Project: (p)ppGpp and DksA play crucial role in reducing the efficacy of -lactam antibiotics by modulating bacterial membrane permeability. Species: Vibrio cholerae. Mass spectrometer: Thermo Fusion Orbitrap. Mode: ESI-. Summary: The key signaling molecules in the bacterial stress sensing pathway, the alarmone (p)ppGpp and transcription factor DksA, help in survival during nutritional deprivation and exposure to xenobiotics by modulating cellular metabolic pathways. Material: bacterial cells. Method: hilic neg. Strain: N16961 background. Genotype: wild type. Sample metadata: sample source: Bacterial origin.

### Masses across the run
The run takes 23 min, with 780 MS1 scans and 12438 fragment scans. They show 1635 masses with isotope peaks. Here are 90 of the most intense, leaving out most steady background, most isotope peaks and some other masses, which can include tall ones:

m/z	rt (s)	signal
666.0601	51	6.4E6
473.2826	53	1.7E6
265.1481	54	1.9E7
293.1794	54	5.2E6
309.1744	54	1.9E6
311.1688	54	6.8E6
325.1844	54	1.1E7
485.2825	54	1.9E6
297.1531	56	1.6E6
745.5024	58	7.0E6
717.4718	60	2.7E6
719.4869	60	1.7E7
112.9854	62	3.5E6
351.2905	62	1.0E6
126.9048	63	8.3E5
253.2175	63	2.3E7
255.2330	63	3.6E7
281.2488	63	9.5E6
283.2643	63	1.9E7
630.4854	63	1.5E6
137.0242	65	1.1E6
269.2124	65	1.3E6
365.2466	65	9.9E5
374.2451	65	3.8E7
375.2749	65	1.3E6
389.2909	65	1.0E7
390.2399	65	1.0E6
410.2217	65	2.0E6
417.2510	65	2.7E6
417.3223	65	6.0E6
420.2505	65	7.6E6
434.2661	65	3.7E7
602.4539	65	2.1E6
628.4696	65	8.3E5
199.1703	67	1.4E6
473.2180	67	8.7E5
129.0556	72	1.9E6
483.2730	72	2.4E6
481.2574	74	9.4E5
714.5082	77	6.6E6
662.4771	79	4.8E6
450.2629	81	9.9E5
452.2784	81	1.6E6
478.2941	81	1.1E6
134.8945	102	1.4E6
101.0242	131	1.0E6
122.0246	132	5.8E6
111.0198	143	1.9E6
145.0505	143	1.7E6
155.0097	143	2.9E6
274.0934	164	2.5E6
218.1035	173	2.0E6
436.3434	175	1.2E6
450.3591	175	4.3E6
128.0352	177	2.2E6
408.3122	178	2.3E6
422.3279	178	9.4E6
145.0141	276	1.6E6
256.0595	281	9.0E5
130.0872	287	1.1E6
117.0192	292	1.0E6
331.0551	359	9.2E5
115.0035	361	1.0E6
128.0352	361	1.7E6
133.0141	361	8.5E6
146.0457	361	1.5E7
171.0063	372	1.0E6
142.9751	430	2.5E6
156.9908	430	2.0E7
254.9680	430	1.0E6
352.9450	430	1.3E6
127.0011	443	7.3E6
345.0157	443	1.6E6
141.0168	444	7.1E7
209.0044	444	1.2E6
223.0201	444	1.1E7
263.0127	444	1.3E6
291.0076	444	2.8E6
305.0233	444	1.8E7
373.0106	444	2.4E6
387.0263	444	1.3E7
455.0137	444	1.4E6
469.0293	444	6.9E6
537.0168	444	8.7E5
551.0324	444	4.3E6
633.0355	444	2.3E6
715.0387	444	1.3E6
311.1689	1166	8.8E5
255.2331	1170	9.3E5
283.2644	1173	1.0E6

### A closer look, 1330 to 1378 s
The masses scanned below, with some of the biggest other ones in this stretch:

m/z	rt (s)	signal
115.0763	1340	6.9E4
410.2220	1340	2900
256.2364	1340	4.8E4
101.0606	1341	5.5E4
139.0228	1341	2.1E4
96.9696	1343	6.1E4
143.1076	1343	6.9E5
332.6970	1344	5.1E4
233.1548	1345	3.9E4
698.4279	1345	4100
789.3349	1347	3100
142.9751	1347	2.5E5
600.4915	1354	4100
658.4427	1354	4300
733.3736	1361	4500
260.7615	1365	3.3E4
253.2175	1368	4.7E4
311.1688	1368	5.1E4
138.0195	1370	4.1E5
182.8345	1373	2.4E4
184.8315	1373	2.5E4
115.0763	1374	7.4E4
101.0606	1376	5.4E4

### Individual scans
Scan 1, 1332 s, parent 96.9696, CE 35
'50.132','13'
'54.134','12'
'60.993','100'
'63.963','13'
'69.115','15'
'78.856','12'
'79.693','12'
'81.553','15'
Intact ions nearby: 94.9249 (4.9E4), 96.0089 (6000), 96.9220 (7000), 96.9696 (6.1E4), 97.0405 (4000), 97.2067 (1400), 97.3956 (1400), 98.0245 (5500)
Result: Best ion formula, uncertain: CH2ClO3-. This scan alone may not settle the call.
Annotated peaks:
60.993 CHO3- (loss of HCl)
Structure candidates, most likely first:
0.20 Carbonic acid, O=C(O)O as [M+Cl]-
0.09 chloromethanetriol, OC(O)(O)Cl as [M-H]-
0.71 something else

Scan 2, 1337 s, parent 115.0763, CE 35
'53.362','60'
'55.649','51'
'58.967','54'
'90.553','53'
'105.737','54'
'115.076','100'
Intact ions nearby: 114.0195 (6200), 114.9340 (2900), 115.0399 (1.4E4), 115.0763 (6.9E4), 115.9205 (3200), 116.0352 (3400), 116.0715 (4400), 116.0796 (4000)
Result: Best ion formula, uncertain: C6H11O2-. This scan alone may not settle the call. Much of the strong signal is not assigned to this ion.

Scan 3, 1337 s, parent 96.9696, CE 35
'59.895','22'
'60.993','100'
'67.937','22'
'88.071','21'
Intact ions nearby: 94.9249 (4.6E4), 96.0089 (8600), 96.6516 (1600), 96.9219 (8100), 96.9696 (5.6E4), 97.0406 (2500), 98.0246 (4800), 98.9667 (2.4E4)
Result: Best ion formula, uncertain: CH2ClO3-. This scan alone may not settle the call.
Annotated peaks:
60.993 CHO3- (loss of HCl)
Structure candidates, most likely first:
0.20 Carbonic acid, O=C(O)O as [M+Cl]-
0.09 chloromethanetriol, OC(O)(O)Cl as [M-H]-
0.71 something else

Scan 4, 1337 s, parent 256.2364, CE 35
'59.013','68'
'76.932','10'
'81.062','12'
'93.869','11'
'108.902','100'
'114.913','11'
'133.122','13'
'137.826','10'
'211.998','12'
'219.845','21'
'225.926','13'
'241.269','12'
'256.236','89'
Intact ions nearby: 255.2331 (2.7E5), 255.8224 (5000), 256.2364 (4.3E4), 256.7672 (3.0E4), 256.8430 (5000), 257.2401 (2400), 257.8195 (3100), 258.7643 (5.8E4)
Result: The ion is C16H31O2-. What was isolated is the M+1 isotope of that ion.

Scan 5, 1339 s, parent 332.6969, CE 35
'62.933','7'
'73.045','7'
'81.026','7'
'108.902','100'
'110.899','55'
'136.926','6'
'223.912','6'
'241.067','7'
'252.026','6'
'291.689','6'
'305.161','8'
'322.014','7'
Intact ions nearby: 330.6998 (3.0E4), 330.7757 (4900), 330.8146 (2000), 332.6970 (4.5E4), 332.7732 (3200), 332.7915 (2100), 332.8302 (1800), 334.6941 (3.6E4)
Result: Reads as inorganic or metal-containing ion. This scan alone may not settle the call.

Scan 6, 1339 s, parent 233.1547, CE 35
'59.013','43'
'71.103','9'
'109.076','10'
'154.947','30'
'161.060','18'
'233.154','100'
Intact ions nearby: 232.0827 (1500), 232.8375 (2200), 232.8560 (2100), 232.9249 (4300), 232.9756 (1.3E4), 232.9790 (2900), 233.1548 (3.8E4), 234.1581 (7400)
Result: The ion is C15H21O2-.
Annotated peaks:
59.013 C2H3O2- (loss of C13H18)
161.060 C10H9O2- (loss of C5H12)
233.154 C15H21O2- precursor

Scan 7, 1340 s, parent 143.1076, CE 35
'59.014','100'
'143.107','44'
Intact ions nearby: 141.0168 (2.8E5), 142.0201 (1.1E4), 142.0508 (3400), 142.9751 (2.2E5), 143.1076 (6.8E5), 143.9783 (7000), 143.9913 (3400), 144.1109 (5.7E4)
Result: C8H15O2-; most likely C8H16O2 as [M-H]-. No structure assigned.
Annotated peaks:
59.014 C2H3O2- (loss of C6H12)
143.107 C8H15O2- precursor
Structure candidates for C8H16O2 [M-H]-, most likely first:
0.25 Hexyl acetate, CCCCCCOC(C)=O
0.75 something else

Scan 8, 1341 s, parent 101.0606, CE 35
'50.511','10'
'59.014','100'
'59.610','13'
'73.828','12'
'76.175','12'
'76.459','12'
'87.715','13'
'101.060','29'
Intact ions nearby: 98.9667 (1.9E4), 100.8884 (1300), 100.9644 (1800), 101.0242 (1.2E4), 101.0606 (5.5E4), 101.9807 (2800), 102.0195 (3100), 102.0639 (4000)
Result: C5H9O2-; most likely C5H10O2 as [M-H]-. No structure assigned. This scan alone may not settle the call.
Annotated peaks:
59.014 C2H3O2- (loss of C3H6)
101.060 C5H9O2- precursor

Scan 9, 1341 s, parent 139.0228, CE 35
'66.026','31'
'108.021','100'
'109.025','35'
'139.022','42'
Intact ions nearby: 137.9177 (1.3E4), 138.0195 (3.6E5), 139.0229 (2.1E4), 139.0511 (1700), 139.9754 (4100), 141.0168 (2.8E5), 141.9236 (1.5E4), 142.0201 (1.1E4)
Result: The ion is C6H4NO3-. What was isolated is the M+1 isotope of that ion.

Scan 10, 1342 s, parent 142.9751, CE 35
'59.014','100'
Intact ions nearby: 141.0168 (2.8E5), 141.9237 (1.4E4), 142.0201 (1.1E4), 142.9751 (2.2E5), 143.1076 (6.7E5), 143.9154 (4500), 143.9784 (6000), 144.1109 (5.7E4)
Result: Best ion formula, uncertain: C2H4ClO5-. Another ion of the same compound would help confirm this. The spectrum may be mixed.

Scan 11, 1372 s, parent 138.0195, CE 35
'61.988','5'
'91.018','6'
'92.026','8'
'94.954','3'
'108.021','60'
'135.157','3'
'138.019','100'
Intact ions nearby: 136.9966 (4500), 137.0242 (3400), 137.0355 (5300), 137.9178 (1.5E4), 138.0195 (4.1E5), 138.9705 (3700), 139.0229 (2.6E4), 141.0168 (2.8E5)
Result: C6H4NO3-; most likely C6H5NO3 as [M-H]-. No structure assigned.

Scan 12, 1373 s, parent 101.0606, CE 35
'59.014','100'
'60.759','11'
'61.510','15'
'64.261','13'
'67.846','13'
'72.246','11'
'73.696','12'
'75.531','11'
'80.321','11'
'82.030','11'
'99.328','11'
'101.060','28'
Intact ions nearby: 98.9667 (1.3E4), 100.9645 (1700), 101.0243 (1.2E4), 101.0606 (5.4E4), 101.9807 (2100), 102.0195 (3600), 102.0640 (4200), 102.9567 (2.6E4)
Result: The ion is C5H9O2-. This scan alone may not settle the call.

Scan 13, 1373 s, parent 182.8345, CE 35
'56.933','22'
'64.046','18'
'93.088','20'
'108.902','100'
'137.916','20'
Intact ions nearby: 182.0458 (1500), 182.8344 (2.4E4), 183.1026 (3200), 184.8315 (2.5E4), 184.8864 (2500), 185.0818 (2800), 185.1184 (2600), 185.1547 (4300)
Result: Reads as inorganic or metal-containing ion.

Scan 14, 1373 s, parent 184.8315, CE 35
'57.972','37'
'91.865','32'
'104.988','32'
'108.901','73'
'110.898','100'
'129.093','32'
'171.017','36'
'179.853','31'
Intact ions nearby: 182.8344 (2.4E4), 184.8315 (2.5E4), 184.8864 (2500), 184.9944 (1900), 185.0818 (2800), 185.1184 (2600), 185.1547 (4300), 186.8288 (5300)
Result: Reads as inorganic or metal-containing ion.

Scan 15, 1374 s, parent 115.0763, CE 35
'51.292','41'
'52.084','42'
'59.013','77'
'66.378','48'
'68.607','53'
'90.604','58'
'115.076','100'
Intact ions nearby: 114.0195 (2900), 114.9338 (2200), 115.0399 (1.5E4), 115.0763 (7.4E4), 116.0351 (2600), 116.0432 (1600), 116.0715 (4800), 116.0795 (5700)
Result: Best ion formula, uncertain: C6H11O2-. This scan alone may not settle the call. Much of the strong signal is not assigned to this ion.

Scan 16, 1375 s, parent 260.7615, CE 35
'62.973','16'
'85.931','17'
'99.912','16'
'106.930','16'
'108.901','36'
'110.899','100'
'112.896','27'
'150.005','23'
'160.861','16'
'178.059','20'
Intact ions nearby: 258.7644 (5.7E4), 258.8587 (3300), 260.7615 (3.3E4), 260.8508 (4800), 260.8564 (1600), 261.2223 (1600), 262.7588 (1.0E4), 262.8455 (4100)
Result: Reads as inorganic or metal-containing ion.

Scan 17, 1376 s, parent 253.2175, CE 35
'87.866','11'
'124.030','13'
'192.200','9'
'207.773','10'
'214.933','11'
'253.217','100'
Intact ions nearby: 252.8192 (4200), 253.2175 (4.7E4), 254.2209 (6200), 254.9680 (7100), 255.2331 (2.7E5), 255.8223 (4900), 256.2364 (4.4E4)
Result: Best ion formula, uncertain: C16H29O2-. This scan alone may not settle the call.

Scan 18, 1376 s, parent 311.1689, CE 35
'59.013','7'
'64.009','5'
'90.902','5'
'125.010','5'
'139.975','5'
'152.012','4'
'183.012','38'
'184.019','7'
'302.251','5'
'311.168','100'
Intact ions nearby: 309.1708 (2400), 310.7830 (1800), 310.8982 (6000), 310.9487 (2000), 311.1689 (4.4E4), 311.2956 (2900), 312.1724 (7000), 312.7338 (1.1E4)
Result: C17H27O3S-; most likely C17H28O3S as [M-H]-. No structure assigned. Class: Benzene and substituted derivatives. This scan alone may not settle the call.
Annotated peaks:
59.013 C2H3O2-
183.012 C8H7O3S- (loss of C9H20)
184.019 C8H8O3S-•
311.168 C17H27O3S- precursor
Structure candidates for C17H28O3S [M-H]-, most likely first:
0.12 4-undecan-3-ylbenzenesulfonic acid, CCCCCCCCC(CC)c1ccc(S(=O)(=O)O)cc1
0.10 4-undecan-6-ylbenzenesulfonic acid, CCCCCC(CCCCC)c1ccc(S(=O)(=O)O)cc1
0.06 C11-LAS, CCCCCCC(CCCC)c1ccc(S(=O)(=O)O)cc1
0.06 4-undecan-2-ylbenzenesulfonic acid, CCCCCCCCCC(C)c1ccc(S(=O)(=O)O)cc1
0.66 something else

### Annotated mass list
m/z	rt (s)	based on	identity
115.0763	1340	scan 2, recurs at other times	tentatively C6H11O2- (the spectrum may be mixed) (perhaps background, or a peak's tail)
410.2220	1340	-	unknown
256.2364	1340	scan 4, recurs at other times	perhaps an isotope peak of C16H31O2- (perhaps background, or a peak's tail)
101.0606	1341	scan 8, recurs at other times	probably C5H10O2 [M-H]- (perhaps background, or a peak's tail)
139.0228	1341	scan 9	perhaps an isotope peak of C6H4NO3-
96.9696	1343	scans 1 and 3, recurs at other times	tentatively CH2ClO3- (perhaps background, or a peak's tail)
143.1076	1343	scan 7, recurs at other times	probably C8H16O2 [M-H]- (perhaps background, or a peak's tail)
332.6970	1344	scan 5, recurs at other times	probably an inorganic or metal-containing ion (perhaps background, or a peak's tail)
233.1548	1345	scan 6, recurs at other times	C15H21O2- (perhaps background, or a peak's tail)
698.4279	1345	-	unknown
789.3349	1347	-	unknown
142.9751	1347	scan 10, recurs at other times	tentatively C2H4ClO5- (the spectrum may be mixed) (perhaps background, or a peak's tail)
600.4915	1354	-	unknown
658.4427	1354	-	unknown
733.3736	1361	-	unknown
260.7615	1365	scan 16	probably an inorganic or metal-containing ion
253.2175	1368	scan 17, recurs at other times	tentatively C16H29O2- (perhaps background, or a peak's tail)
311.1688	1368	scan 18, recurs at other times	probably C17H28O3S [M-H]- (perhaps background, or a peak's tail)
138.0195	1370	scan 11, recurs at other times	probably C6H5NO3 [M-H]- (perhaps background, or a peak's tail)
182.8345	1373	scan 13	probably an inorganic or metal-containing ion
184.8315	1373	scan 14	probably an inorganic or metal-containing ion
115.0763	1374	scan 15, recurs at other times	tentatively C6H11O2- (the spectrum may be mixed) (perhaps background, or a peak's tail)
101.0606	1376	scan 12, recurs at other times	probably C5H9O2- (perhaps background, or a peak's tail)